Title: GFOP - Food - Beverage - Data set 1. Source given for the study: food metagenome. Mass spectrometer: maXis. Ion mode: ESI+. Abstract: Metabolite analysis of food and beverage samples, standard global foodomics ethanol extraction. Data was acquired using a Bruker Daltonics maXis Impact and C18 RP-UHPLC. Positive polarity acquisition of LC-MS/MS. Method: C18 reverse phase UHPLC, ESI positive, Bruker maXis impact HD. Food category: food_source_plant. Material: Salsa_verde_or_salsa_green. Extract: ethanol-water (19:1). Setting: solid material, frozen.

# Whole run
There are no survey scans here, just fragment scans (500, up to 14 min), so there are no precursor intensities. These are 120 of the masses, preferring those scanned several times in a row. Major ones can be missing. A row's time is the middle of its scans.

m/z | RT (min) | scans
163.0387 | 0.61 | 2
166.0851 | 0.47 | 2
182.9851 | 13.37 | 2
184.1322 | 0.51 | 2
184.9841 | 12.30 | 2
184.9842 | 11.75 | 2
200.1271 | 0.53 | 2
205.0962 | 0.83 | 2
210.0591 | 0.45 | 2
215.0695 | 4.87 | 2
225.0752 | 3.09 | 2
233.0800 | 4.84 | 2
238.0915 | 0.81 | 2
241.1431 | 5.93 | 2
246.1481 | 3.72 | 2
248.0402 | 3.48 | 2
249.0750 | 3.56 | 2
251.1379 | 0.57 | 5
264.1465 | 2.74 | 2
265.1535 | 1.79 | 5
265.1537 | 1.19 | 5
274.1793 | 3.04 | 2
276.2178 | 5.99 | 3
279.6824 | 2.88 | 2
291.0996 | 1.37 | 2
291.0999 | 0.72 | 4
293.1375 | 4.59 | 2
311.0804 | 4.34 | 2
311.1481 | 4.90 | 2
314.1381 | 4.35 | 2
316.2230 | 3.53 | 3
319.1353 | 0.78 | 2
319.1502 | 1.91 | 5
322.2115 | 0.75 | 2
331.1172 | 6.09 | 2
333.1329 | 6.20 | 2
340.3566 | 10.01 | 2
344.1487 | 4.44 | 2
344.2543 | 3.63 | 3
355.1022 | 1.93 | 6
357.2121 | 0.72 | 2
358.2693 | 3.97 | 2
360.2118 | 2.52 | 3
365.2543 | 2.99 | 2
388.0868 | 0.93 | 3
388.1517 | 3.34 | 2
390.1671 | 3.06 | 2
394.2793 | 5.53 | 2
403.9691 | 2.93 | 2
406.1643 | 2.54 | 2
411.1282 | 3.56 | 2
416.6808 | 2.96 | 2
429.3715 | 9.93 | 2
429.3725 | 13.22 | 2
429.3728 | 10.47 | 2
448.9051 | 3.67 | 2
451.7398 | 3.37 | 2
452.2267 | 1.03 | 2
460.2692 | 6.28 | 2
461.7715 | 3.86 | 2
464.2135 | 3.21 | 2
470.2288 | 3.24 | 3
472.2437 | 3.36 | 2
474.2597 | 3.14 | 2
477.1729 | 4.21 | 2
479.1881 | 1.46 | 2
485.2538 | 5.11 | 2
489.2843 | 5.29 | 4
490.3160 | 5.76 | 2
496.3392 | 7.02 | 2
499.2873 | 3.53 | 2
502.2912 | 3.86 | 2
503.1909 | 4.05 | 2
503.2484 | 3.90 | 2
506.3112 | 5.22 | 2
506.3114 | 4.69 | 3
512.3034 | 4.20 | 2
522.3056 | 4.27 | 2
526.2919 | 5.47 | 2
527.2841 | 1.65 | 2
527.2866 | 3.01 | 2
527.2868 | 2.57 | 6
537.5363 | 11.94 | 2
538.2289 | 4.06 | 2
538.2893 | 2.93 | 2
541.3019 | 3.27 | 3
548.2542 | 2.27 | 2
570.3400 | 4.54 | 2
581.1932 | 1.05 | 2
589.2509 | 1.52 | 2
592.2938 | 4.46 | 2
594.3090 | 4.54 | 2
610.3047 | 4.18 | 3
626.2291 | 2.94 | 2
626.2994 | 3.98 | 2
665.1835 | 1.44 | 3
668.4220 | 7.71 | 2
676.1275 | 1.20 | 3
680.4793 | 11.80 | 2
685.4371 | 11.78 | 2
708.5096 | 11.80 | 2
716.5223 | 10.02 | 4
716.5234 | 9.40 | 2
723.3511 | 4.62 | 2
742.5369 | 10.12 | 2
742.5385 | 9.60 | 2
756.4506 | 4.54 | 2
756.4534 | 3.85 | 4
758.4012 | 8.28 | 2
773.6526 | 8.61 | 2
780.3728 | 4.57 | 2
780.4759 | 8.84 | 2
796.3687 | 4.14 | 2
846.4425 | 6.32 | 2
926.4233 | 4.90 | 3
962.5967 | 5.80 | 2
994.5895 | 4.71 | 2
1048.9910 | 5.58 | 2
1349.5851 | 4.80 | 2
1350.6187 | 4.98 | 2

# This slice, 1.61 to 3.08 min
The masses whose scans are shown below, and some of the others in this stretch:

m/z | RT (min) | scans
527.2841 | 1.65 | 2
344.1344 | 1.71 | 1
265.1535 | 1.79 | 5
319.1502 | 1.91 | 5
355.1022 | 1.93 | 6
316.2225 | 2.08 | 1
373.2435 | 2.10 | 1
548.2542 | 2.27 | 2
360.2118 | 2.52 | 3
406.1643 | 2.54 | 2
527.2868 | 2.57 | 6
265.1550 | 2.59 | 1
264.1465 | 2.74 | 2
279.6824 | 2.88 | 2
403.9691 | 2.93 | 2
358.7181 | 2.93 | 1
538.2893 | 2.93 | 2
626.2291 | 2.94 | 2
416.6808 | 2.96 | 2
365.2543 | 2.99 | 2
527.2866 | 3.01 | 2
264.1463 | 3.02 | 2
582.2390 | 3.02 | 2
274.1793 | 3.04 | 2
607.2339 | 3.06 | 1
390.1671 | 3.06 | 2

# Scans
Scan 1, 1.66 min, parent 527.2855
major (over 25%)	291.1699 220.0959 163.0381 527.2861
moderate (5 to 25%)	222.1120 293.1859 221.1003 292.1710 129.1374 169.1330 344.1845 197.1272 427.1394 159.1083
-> [M+H]+ of C28H38N4O6; a weak lead is O=C(C=Cc1ccc(O)c(O)c1)NCCCNCCCCNCCCNC(=O)C=Cc1ccc(O)c(O)c1 or something close to it. Estimated probability 0.53. Class: Cinnamic acids and derivatives.
Ranked candidates for C28H38N4O6 [M+H]+: O=C(C=Cc1ccc(O)c(O)c1)NCCCNCCCCNCCCNC(=O)C=Cc1ccc(O)c(O)c1 0.37; NCCCNCCCCN(CCCNC(=O)C=Cc1ccc(O)c(O)c1)C(=O)C=Cc1ccc(O)c(O)c1 0.04; NCCCN(CCCCN(CCCN)C(=O)C=Cc1ccc(O)c(O)c1)C(=O)C=Cc1ccc(O)c(O)c1 0.04; something else 0.55
Annotated peaks: 129.1374: C7H17N2+; 163.0381: C9H7O3+; 169.1330: C9H17N2O+; 197.1272: C10H17N2O2+; 220.0959: C12H14NO3+; 222.1120: C12H16NO3+; 291.1699: C16H23N2O3+; 293.1859: C16H25N2O3+; 344.1845: C20H26NO4+ loss of C8H13N3O2; 527.2861: precursor

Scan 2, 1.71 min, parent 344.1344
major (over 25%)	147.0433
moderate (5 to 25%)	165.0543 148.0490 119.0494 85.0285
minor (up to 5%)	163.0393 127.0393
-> [M+NH4]+ of C15H18O8; a weak lead is Coumaroyl Hexoside, O=C(C=Cc1ccc(O)cc1)OC1OC(CO)C(O)C(O)C1O or something close to it. Estimated probability 0.57.
Annotated peaks: 85.0285: C4H5O2+; 119.0494: C8H7O+; 147.0433: C9H7O2+ loss of C6H15NO6; 165.0543: C9H9O3+ loss of C6H13NO5

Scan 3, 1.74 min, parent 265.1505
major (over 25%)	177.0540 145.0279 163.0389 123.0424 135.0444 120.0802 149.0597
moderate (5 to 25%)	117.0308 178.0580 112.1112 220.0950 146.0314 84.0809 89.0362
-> Low-mass fragments fit 112.1112 C7H14N+, 84.0809 C5H10N+. No formula scored well. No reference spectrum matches.

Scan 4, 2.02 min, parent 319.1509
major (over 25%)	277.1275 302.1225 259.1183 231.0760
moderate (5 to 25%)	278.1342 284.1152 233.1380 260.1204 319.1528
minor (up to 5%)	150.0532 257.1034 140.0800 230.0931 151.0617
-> Tentative composition C14H19N6O3+. Estimated probability 0.77.
Annotated peaks: 150.0532: C8H8NO2+ loss of C6H11N5O; 231.0760: C12H11N2O3+ loss of C2H8N4; 233.1380: C12H17N4O+ loss of C2H2N2O2; 257.1034: C13H13N4O2+ loss of CH6N2O; 259.1183: C13H15N4O2+ loss of CH4N2O; 277.1275: C13H17N4O3+ loss of CH2N2; 278.1342: C13H18N4O3+•; 302.1225: C14H16N5O3+ loss of NH3; 319.1528: precursor

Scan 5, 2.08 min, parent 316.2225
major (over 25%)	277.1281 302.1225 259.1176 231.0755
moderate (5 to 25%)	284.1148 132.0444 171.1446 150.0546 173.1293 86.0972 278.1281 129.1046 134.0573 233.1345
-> Ion formula C15H30N3O4+; adduct and structure open. A better scan would help confirm this. Some main peaks are unassigned, so the spectrum may be mixed.

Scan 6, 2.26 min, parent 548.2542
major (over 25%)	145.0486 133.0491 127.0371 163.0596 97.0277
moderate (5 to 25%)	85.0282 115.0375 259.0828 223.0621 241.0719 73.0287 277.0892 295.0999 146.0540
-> Likely formula C21H38O15 ([M+NH4]+, ion C21H42NO15+). Estimated probability 0.98.
Annotated peaks: 73.0287: C3H5O2+; 85.0282: C4H5O2+; 97.0277: C5H5O2+; 115.0375: C5H7O3+; 133.0491: C5H9O4+; 145.0486: C6H9O4+; 163.0596: C6H11O5+; 259.0828: C14H13NO4+•; 277.0892: C11H17O8+; 295.0999: C11H19O9+

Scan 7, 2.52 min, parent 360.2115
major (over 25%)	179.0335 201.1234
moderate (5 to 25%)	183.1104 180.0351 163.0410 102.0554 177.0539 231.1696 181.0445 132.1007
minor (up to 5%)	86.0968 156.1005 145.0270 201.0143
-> Likely formula C16H29N3O6 ([M+H]+, ion C16H30N3O6+). Estimated probability 0.92.
Annotated peaks: 86.0968: C5H12N+; 102.0554: C4H8NO2+; 132.1007: C6H14NO2+; 145.0270: C9H5O2+; 156.1005: C8H14NO2+; 177.0539: C10H9O3+; 179.0335: C9H7O4+; 181.0445: C4H9N2O6+ loss of C12H21N; 201.1234: C9H17N2O3+ loss of C7H13NO3; 231.1696: C11H23N2O3+ loss of C5H7NO3

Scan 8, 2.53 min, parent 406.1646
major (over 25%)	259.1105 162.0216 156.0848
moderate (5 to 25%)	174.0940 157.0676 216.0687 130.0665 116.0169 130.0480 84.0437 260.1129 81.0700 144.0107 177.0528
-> Likely formula C16H27N3O7S ([M+H]+, ion C16H28N3O7S+). Estimated probability 0.89. Class: Carboxylic acids and derivatives.
Ranked candidates for C16H27N3O7S [M+H]+: CCCC(CC=O)SCC(NC(=O)CCC(N)C(=O)O)C(=O)NCC(=O)O 0.37; something else 0.63
Annotated peaks: 81.0700: C6H9+; 84.0437: C4H6NO+; 116.0169: C4H6NOS+; 144.0107: C5H6NO2S+; 157.0676: C8H13OS+; 162.0216: C5H8NO3S+; 174.0940: C8H16NOS+; 177.0528: C10H9O3+; 216.0687: C9H14NO3S+ loss of C7H14N2O4; 259.1105: C11H19N2O3S+ loss of C5H9NO4

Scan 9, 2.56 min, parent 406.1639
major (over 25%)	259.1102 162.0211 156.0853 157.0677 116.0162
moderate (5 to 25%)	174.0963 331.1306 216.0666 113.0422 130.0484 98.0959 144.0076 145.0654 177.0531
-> Likely formula C16H27N3O7S ([M+H]+, ion C16H28N3O7S+). Estimated probability 0.90.
Ranked candidates for C16H27N3O7S [M+H]+: CCCC(CC=O)SCC(NC(=O)CCC(N)C(=O)O)C(=O)NCC(=O)O 0.37; something else 0.63
Annotated peaks: 98.0959: C6H12N+; 113.0422: C6H9S+; 116.0162: C4H6NOS+; 130.0484: C5H8NO3+; 157.0677: C8H13OS+; 162.0211: C5H8NO3S+; 177.0531: C10H9O3+; 216.0666: C9H14NO3S+ loss of C7H14N2O4; 259.1102: C11H19N2O3S+ loss of C5H9NO4; 331.1306: C14H23N2O5S+ loss of C2H5NO2

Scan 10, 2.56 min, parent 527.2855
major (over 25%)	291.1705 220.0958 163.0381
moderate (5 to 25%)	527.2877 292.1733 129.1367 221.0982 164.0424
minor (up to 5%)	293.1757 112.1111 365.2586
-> Tentatively O=C(C=Cc1ccc(O)c(O)c1)NCCCNCCCCNCCCNC(=O)C=Cc1ccc(O)c(O)c1 (C28H38N4O6, [M+H]+). Estimated probability 0.54. Class: Cinnamic acids and derivatives.
Ranked candidates for C28H38N4O6 [M+H]+: O=C(C=Cc1ccc(O)c(O)c1)NCCCNCCCCNCCCNC(=O)C=Cc1ccc(O)c(O)c1 0.54; NCCCNCCCCN(CCCNC(=O)C=Cc1ccc(O)c(O)c1)C(=O)C=Cc1ccc(O)c(O)c1 0.04; NCCCN(CCCCN(CCCN)C(=O)C=Cc1ccc(O)c(O)c1)C(=O)C=Cc1ccc(O)c(O)c1 0.04; something else 0.38
Annotated peaks: 163.0381: C9H7O3+; 220.0958: C12H14NO3+; 291.1705: C16H23N2O3+; 527.2877: precursor

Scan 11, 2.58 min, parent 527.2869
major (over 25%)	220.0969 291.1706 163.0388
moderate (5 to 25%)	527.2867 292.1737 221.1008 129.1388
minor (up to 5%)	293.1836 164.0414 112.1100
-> Tentatively O=C(C=Cc1ccc(O)c(O)c1)NCCCNCCCCNCCCNC(=O)C=Cc1ccc(O)c(O)c1 (C28H38N4O6, [M+H]+). Estimated probability 0.54. Class: Cinnamic acids and derivatives.
Ranked candidates for C28H38N4O6 [M+H]+: O=C(C=Cc1ccc(O)c(O)c1)NCCCNCCCCNCCCNC(=O)C=Cc1ccc(O)c(O)c1 0.54; NCCCNCCCCN(CCCNC(=O)C=Cc1ccc(O)c(O)c1)C(=O)C=Cc1ccc(O)c(O)c1 0.04; NCCCN(CCCCN(CCCN)C(=O)C=Cc1ccc(O)c(O)c1)C(=O)C=Cc1ccc(O)c(O)c1 0.04; something else 0.38
Annotated peaks: 129.1388: C7H17N2+; 163.0388: C9H7O3+; 220.0969: C12H14NO3+; 291.1706: C16H23N2O3+; 293.1836: C16H25N2O3+; 527.2867: precursor

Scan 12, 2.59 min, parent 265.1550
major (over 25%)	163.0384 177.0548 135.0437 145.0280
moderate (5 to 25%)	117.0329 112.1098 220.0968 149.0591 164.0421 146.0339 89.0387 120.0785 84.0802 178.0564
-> [M+H]+ of C14H20N2O3; probably Feruloylputrescine, COc1cc(C=CC(=O)NCCCCN)ccc1O or a near isomer. A better scan would help confirm this. Estimated probability 0.71.
Ranked candidates for C14H20N2O3 [M+H]+: Feruloylputrescine, COc1cc(C=CC(=O)NCCCCN)ccc1O 0.43; COc1ccc(C=CC(=O)NCCCCN)cc1O 0.05; something else 0.52
Annotated peaks: 84.0802: C5H10N+ loss of C9H11NO3; 89.0387: C7H5+ loss of C7H16N2O3; 117.0329: C8H5O+ loss of C6H16N2O2; 135.0437: C8H7O2+ loss of C6H14N2O; 145.0280: C9H5O2+; 149.0591: C9H9O2+ loss of C5H12N2O; 163.0384: C9H7O3+ loss of C5H14N2; 177.0548: C10H9O3+ loss of C4H12N2; 220.0968: C12H14NO3+ loss of C2H7N

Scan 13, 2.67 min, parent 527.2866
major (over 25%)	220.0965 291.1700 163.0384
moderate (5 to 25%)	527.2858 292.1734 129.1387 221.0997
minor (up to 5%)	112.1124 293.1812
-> Tentatively O=C(C=Cc1ccc(O)c(O)c1)NCCCNCCCCNCCCNC(=O)C=Cc1ccc(O)c(O)c1 (C28H38N4O6, [M+H]+). Estimated probability 0.54. Class: Cinnamic acids and derivatives.
Ranked candidates for C28H38N4O6 [M+H]+: O=C(C=Cc1ccc(O)c(O)c1)NCCCNCCCCNCCCNC(=O)C=Cc1ccc(O)c(O)c1 0.54; NCCCNCCCCN(CCCNC(=O)C=Cc1ccc(O)c(O)c1)C(=O)C=Cc1ccc(O)c(O)c1 0.04; NCCCN(CCCCN(CCCN)C(=O)C=Cc1ccc(O)c(O)c1)C(=O)C=Cc1ccc(O)c(O)c1 0.04; something else 0.38
Annotated peaks: 112.1124: C7H14N+; 129.1387: C7H17N2+; 163.0384: C9H7O3+; 220.0965: C12H14NO3+; 291.1700: C16H23N2O3+; 527.2858: precursor

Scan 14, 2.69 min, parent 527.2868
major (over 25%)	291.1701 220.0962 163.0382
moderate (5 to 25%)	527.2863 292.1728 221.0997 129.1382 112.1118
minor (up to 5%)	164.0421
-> Tentatively O=C(C=Cc1ccc(O)c(O)c1)NCCCNCCCCNCCCNC(=O)C=Cc1ccc(O)c(O)c1 (C28H38N4O6, [M+H]+). Estimated probability 0.54. Class: Cinnamic acids and derivatives.
Ranked candidates for C28H38N4O6 [M+H]+: O=C(C=Cc1ccc(O)c(O)c1)NCCCNCCCCNCCCNC(=O)C=Cc1ccc(O)c(O)c1 0.54; NCCCNCCCCN(CCCNC(=O)C=Cc1ccc(O)c(O)c1)C(=O)C=Cc1ccc(O)c(O)c1 0.04; NCCCN(CCCCN(CCCN)C(=O)C=Cc1ccc(O)c(O)c1)C(=O)C=Cc1ccc(O)c(O)c1 0.04; something else 0.38
Annotated peaks: 112.1118: C7H14N+; 129.1382: C7H17N2+; 163.0382: C9H7O3+; 220.0962: C12H14NO3+; 291.1701: C16H23N2O3+; 527.2863: precursor

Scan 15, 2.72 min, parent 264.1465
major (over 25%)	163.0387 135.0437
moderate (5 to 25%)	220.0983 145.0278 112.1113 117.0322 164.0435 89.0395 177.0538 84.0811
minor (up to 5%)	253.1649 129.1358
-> Low-mass fragments fit 112.1113 C7H14N+, 84.0811 C5H10N+. No formula scored well. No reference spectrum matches.

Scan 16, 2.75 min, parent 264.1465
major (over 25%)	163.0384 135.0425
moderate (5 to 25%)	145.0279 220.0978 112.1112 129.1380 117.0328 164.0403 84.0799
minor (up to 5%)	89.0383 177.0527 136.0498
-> Low-mass fragments fit 129.1380 C7H17N2+, 112.1112 C7H14N+, 84.0799 C5H10N+. No formula scored well. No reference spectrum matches.

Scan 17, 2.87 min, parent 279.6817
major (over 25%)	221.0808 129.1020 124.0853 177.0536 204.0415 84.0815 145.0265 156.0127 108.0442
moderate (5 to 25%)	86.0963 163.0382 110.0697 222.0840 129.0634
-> No formula scored well. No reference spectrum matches.

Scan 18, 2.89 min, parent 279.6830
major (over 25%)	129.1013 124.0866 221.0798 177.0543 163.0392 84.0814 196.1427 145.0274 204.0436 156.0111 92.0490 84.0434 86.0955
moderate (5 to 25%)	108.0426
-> No formula scored well. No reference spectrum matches.

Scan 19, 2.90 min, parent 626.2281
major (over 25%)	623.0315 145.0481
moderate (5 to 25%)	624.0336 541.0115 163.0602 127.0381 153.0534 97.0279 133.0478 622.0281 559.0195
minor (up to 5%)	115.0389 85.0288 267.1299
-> Likely formula C25H36O17 ([M+NH4]+, ion C25H40NO17+). Some main peaks are unassigned, so the spectrum may be mixed.

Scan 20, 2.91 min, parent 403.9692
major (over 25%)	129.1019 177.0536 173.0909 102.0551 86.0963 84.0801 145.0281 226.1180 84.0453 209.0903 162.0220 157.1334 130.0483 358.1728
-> Low-mass fragments fit 173.0909 C7H13N2O3+, 157.1334 C8H17N2O+, 102.0551 C4H8NO2+, 86.0963 C5H12N+, 84.0801 C5H10N+. Possible markers: 86.0963 (leucine or isoleucine immonium), 84.0801 (lysine or pipecolate immonium). No formula scored well. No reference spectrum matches.

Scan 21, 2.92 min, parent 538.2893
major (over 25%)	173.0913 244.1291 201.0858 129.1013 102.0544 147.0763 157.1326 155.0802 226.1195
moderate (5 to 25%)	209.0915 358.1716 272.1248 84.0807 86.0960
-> Low-mass fragments fit 102.0544 C4H8NO2+, 86.0960 C5H12N+, 84.0807 C5H10N+. Possible markers: 86.0960 (leucine or isoleucine immonium), 84.0807 (lysine or pipecolate immonium). No formula scored well. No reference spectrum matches.

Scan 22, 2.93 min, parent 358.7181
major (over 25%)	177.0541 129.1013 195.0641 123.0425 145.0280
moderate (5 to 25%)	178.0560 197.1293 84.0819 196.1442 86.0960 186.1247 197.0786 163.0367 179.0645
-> Low-mass fragments fit 86.0960 C5H12N+. No formula scored well. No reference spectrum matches.

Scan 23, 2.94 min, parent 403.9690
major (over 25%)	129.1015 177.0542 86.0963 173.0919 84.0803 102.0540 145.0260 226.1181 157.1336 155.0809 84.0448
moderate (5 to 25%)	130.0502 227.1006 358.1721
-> Low-mass fragments fit 157.1336 C8H17N2O+, 130.0502 C5H8NO3+, 102.0540 C4H8NO2+, 86.0963 C5H12N+, 84.0803 C5H10N+, 84.0448 C4H6NO+. Possible markers: 86.0963 (leucine or isoleucine immonium), 84.0803 (lysine or pipecolate immonium), 84.0448 (glutamate or glutamine fragment). No formula scored well. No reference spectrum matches.

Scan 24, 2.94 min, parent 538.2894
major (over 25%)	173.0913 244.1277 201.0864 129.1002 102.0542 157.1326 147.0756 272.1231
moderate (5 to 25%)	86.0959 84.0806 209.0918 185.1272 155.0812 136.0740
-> Low-mass fragments fit 102.0542 C4H8NO2+, 86.0959 C5H12N+, 84.0806 C5H10N+. Possible markers: 86.0959 (leucine or isoleucine immonium), 84.0806 (lysine or pipecolate immonium). No formula scored well. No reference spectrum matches.

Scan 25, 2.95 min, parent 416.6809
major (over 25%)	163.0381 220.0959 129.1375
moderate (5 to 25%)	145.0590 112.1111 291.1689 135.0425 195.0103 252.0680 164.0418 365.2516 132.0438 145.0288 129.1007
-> Low-mass fragments fit 145.0590 C5H9N2O3+, 129.1375 C7H17N2+, 112.1111 C7H14N+. No formula scored well. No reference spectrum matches.

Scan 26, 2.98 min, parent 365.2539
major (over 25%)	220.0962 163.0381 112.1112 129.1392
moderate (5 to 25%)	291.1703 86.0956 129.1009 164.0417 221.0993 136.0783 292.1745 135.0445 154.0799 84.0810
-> Likely formula C19H32N4O3 ([M+H]+, ion C19H33N4O3+). Estimated probability 0.99.
Ranked candidates for C19H32N4O3 [M+H]+: COC(=O)c1ccc(C(=O)NCCCNCCCCNCCCN)cc1 0.21; NCCCNCCCCNCCCNC(=O)C=Cc1ccc(O)c(O)c1 (in silico) 0.15; something else 0.64
Annotated peaks: 84.0810: C5H10N+; 86.0956: C5H12N+; 112.1112: C7H14N+; 129.1009: C6H13N2O+; 163.0381: C9H7O3+; 220.0962: C12H14NO3+ loss of C7H19N3; 291.1703: C16H23N2O3+ loss of C3H10N2

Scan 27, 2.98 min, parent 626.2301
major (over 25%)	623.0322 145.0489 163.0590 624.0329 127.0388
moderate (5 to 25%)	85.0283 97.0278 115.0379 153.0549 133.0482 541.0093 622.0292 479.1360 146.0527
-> Likely formula C25H36O17 ([M+NH4]+, ion C25H40NO17+). Estimated probability 0.98.
Annotated peaks: 85.0283: C4H5O2+; 97.0278: C5H5O2+; 115.0379: C5H7O3+; 127.0388: C6H7O3+; 133.0482: C5H9O4+; 145.0489: C6H9O4+; 153.0549: C8H9O3+; 163.0590: C6H11O5+; 479.1360: C19H27O14+ loss of C6H13NO3

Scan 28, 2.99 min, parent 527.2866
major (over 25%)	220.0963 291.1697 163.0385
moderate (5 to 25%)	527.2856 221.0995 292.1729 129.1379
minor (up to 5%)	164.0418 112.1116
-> Tentatively O=C(C=Cc1ccc(O)c(O)c1)NCCCNCCCCNCCCNC(=O)C=Cc1ccc(O)c(O)c1 (C28H38N4O6, [M+H]+). Estimated probability 0.54. Class: Cinnamic acids and derivatives.
Ranked candidates for C28H38N4O6 [M+H]+: O=C(C=Cc1ccc(O)c(O)c1)NCCCNCCCCNCCCNC(=O)C=Cc1ccc(O)c(O)c1 0.54; NCCCNCCCCN(CCCNC(=O)C=Cc1ccc(O)c(O)c1)C(=O)C=Cc1ccc(O)c(O)c1 0.04; NCCCN(CCCCN(CCCN)C(=O)C=Cc1ccc(O)c(O)c1)C(=O)C=Cc1ccc(O)c(O)c1 0.04; something else 0.38
Annotated peaks: 129.1379: C7H17N2+; 163.0385: C9H7O3+; 220.0963: C12H14NO3+; 291.1697: C16H23N2O3+; 527.2856: precursor

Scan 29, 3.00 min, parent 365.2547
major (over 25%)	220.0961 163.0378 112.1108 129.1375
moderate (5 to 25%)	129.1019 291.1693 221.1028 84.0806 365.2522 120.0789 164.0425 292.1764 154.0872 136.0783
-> Likely formula C19H32N4O3 ([M+H]+, ion C19H33N4O3+). Estimated probability 0.99.
Ranked candidates for C19H32N4O3 [M+H]+: COC(=O)c1ccc(C(=O)NCCCNCCCCNCCCN)cc1 0.21; NCCCNCCCCNCCCNC(=O)C=Cc1ccc(O)c(O)c1 (in silico) 0.15; something else 0.64
Annotated peaks: 84.0806: C5H10N+; 112.1108: C7H14N+; 129.1019: C6H13N2O+; 129.1375: C7H17N2+; 163.0378: C9H7O3+; 220.0961: C12H14NO3+ loss of C7H19N3; 221.1028: C10H13N4O2+ loss of C9H20O; 291.1693: C16H23N2O3+ loss of C3H10N2; 365.2522: precursor

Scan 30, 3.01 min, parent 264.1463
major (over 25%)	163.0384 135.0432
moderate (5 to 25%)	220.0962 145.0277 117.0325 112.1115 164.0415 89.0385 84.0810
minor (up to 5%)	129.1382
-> Low-mass fragments fit 112.1115 C7H14N+, 89.0385 C7H5+, 84.0810 C5H10N+. No formula scored well. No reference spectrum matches.

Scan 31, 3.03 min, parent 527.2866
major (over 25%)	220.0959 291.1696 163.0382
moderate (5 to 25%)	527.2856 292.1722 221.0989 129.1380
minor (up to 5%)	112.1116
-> Tentatively O=C(C=Cc1ccc(O)c(O)c1)NCCCNCCCCNCCCNC(=O)C=Cc1ccc(O)c(O)c1 (C28H38N4O6, [M+H]+). Estimated probability 0.54.
Ranked candidates for C28H38N4O6 [M+H]+: O=C(C=Cc1ccc(O)c(O)c1)NCCCNCCCCNCCCNC(=O)C=Cc1ccc(O)c(O)c1 0.54; NCCCNCCCCN(CCCNC(=O)C=Cc1ccc(O)c(O)c1)C(=O)C=Cc1ccc(O)c(O)c1 0.04; NCCCN(CCCCN(CCCN)C(=O)C=Cc1ccc(O)c(O)c1)C(=O)C=Cc1ccc(O)c(O)c1 0.04; something else 0.38
Annotated peaks: 129.1380: C7H17N2+; 163.0382: C9H7O3+; 220.0959: C12H14NO3+; 291.1696: C16H23N2O3+; 527.2856: precursor

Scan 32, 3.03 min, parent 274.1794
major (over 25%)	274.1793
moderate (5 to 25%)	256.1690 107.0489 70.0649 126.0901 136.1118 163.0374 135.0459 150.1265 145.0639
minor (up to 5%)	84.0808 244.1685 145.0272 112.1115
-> Likely formula C17H23NO2 ([M+H]+, ion C17H24NO2+). Estimated probability 0.72.
Annotated peaks: 70.0649: C4H8N+; 84.0808: C5H10N+ loss of C12H14O2; 107.0489: C7H7O+ loss of C10H17NO; 112.1115: C7H14N+ loss of C10H10O2; 126.0901: C7H12NO+ loss of C10H12O; 136.1118: C9H14N+ loss of C8H10O2; 145.0272: C9H5O2+ loss of C8H19N; 145.0639: C10H9O+ loss of C7H15NO; 150.1265: C10H16N+ loss of C7H8O2; 244.1685: C16H22NO+ loss of CH2O; 256.1690: C17H22NO+ loss of H2O; 274.1793: precursor

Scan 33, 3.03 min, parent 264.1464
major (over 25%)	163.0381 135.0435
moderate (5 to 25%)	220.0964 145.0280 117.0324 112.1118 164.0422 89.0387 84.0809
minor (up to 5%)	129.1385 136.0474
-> Low-mass fragments fit 112.1118 C7H14N+, 89.0387 C7H5+, 84.0809 C5H10N+. No formula scored well. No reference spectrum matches.

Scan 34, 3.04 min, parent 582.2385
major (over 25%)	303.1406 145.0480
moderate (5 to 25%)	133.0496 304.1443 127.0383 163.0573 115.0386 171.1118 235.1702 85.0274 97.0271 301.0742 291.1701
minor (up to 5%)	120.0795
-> Tentative composition C24H40NO15+. Estimated probability 0.56.
Annotated peaks: 85.0274: C4H5O2+; 97.0271: C5H5O2+; 115.0386: C5H7O3+; 127.0383: C6H7O3+; 133.0496: C5H9O4+; 145.0480: C6H9O4+; 301.0742: C9H17O11+; 303.1406: C14H23O7+

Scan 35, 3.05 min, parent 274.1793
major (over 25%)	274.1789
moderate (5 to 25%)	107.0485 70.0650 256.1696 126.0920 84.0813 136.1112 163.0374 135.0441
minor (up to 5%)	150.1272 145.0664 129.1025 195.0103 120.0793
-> Likely formula C17H23NO2 ([M+H]+, ion C17H24NO2+). Estimated probability 0.72.
Annotated peaks: 70.0650: C4H8N+; 84.0813: C5H10N+ loss of C12H14O2; 107.0485: C7H7O+ loss of C10H17NO; 120.0793: C8H10N+ loss of C9H14O2; 135.0441: C8H7O2+ loss of C9H17N; 136.1112: C9H14N+ loss of C8H10O2; 150.1272: C10H16N+ loss of C7H8O2; 256.1696: C17H22NO+ loss of H2O; 274.1789: precursor

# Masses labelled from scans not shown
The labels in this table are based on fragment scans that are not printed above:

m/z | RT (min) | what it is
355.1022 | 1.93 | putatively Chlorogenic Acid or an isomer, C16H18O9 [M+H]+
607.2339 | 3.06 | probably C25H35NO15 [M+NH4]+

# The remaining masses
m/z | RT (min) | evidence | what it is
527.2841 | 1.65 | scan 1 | tentatively O=C(C=Cc1ccc(O)c(O)c1)NCCCNCCCCNCCCNC(=O)C=Cc1ccc(O)c(O)c1 or an isomer, C28H38N4O6 [M+H]+
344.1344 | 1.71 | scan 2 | tentatively Coumaroyl Hexoside or an isomer, C15H18O8 [M+NH4]+
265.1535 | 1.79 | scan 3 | unknown
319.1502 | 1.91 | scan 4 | tentatively C14H19N6O3+
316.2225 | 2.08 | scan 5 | probably C15H30N3O4+ (the spectrum may be mixed)
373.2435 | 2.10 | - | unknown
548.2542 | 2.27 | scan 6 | probably C21H38O15 [M+NH4]+
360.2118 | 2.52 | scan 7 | probably C16H29N3O6 [M+H]+
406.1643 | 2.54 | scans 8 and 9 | probably C16H27N3O7S [M+H]+
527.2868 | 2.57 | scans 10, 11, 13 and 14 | tentatively O=C(C=Cc1ccc(O)c(O)c1)NCCCNCCCCNCCCNC(=O)C=Cc1ccc(O)c(O)c1, C28H38N4O6 [M+H]+
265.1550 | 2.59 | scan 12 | likely Feruloylputrescine or an isomer, C14H20N2O3 [M+H]+
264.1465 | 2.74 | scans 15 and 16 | unknown
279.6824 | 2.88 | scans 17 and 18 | unknown
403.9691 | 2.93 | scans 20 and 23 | unknown
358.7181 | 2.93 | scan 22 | unknown
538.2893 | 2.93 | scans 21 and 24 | unknown
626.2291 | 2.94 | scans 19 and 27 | probably C25H36O17 [M+NH4]+ (the spectrum may be mixed)
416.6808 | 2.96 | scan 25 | unknown
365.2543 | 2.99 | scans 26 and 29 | probably C19H32N4O3 [M+H]+
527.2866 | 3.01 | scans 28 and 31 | tentatively O=C(C=Cc1ccc(O)c(O)c1)NCCCNCCCCNCCCNC(=O)C=Cc1ccc(O)c(O)c1, C28H38N4O6 [M+H]+
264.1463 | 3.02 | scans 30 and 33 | unknown
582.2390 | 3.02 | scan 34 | tentatively C24H40NO15+
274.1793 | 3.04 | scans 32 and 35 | probably C17H23NO2 [M+H]+
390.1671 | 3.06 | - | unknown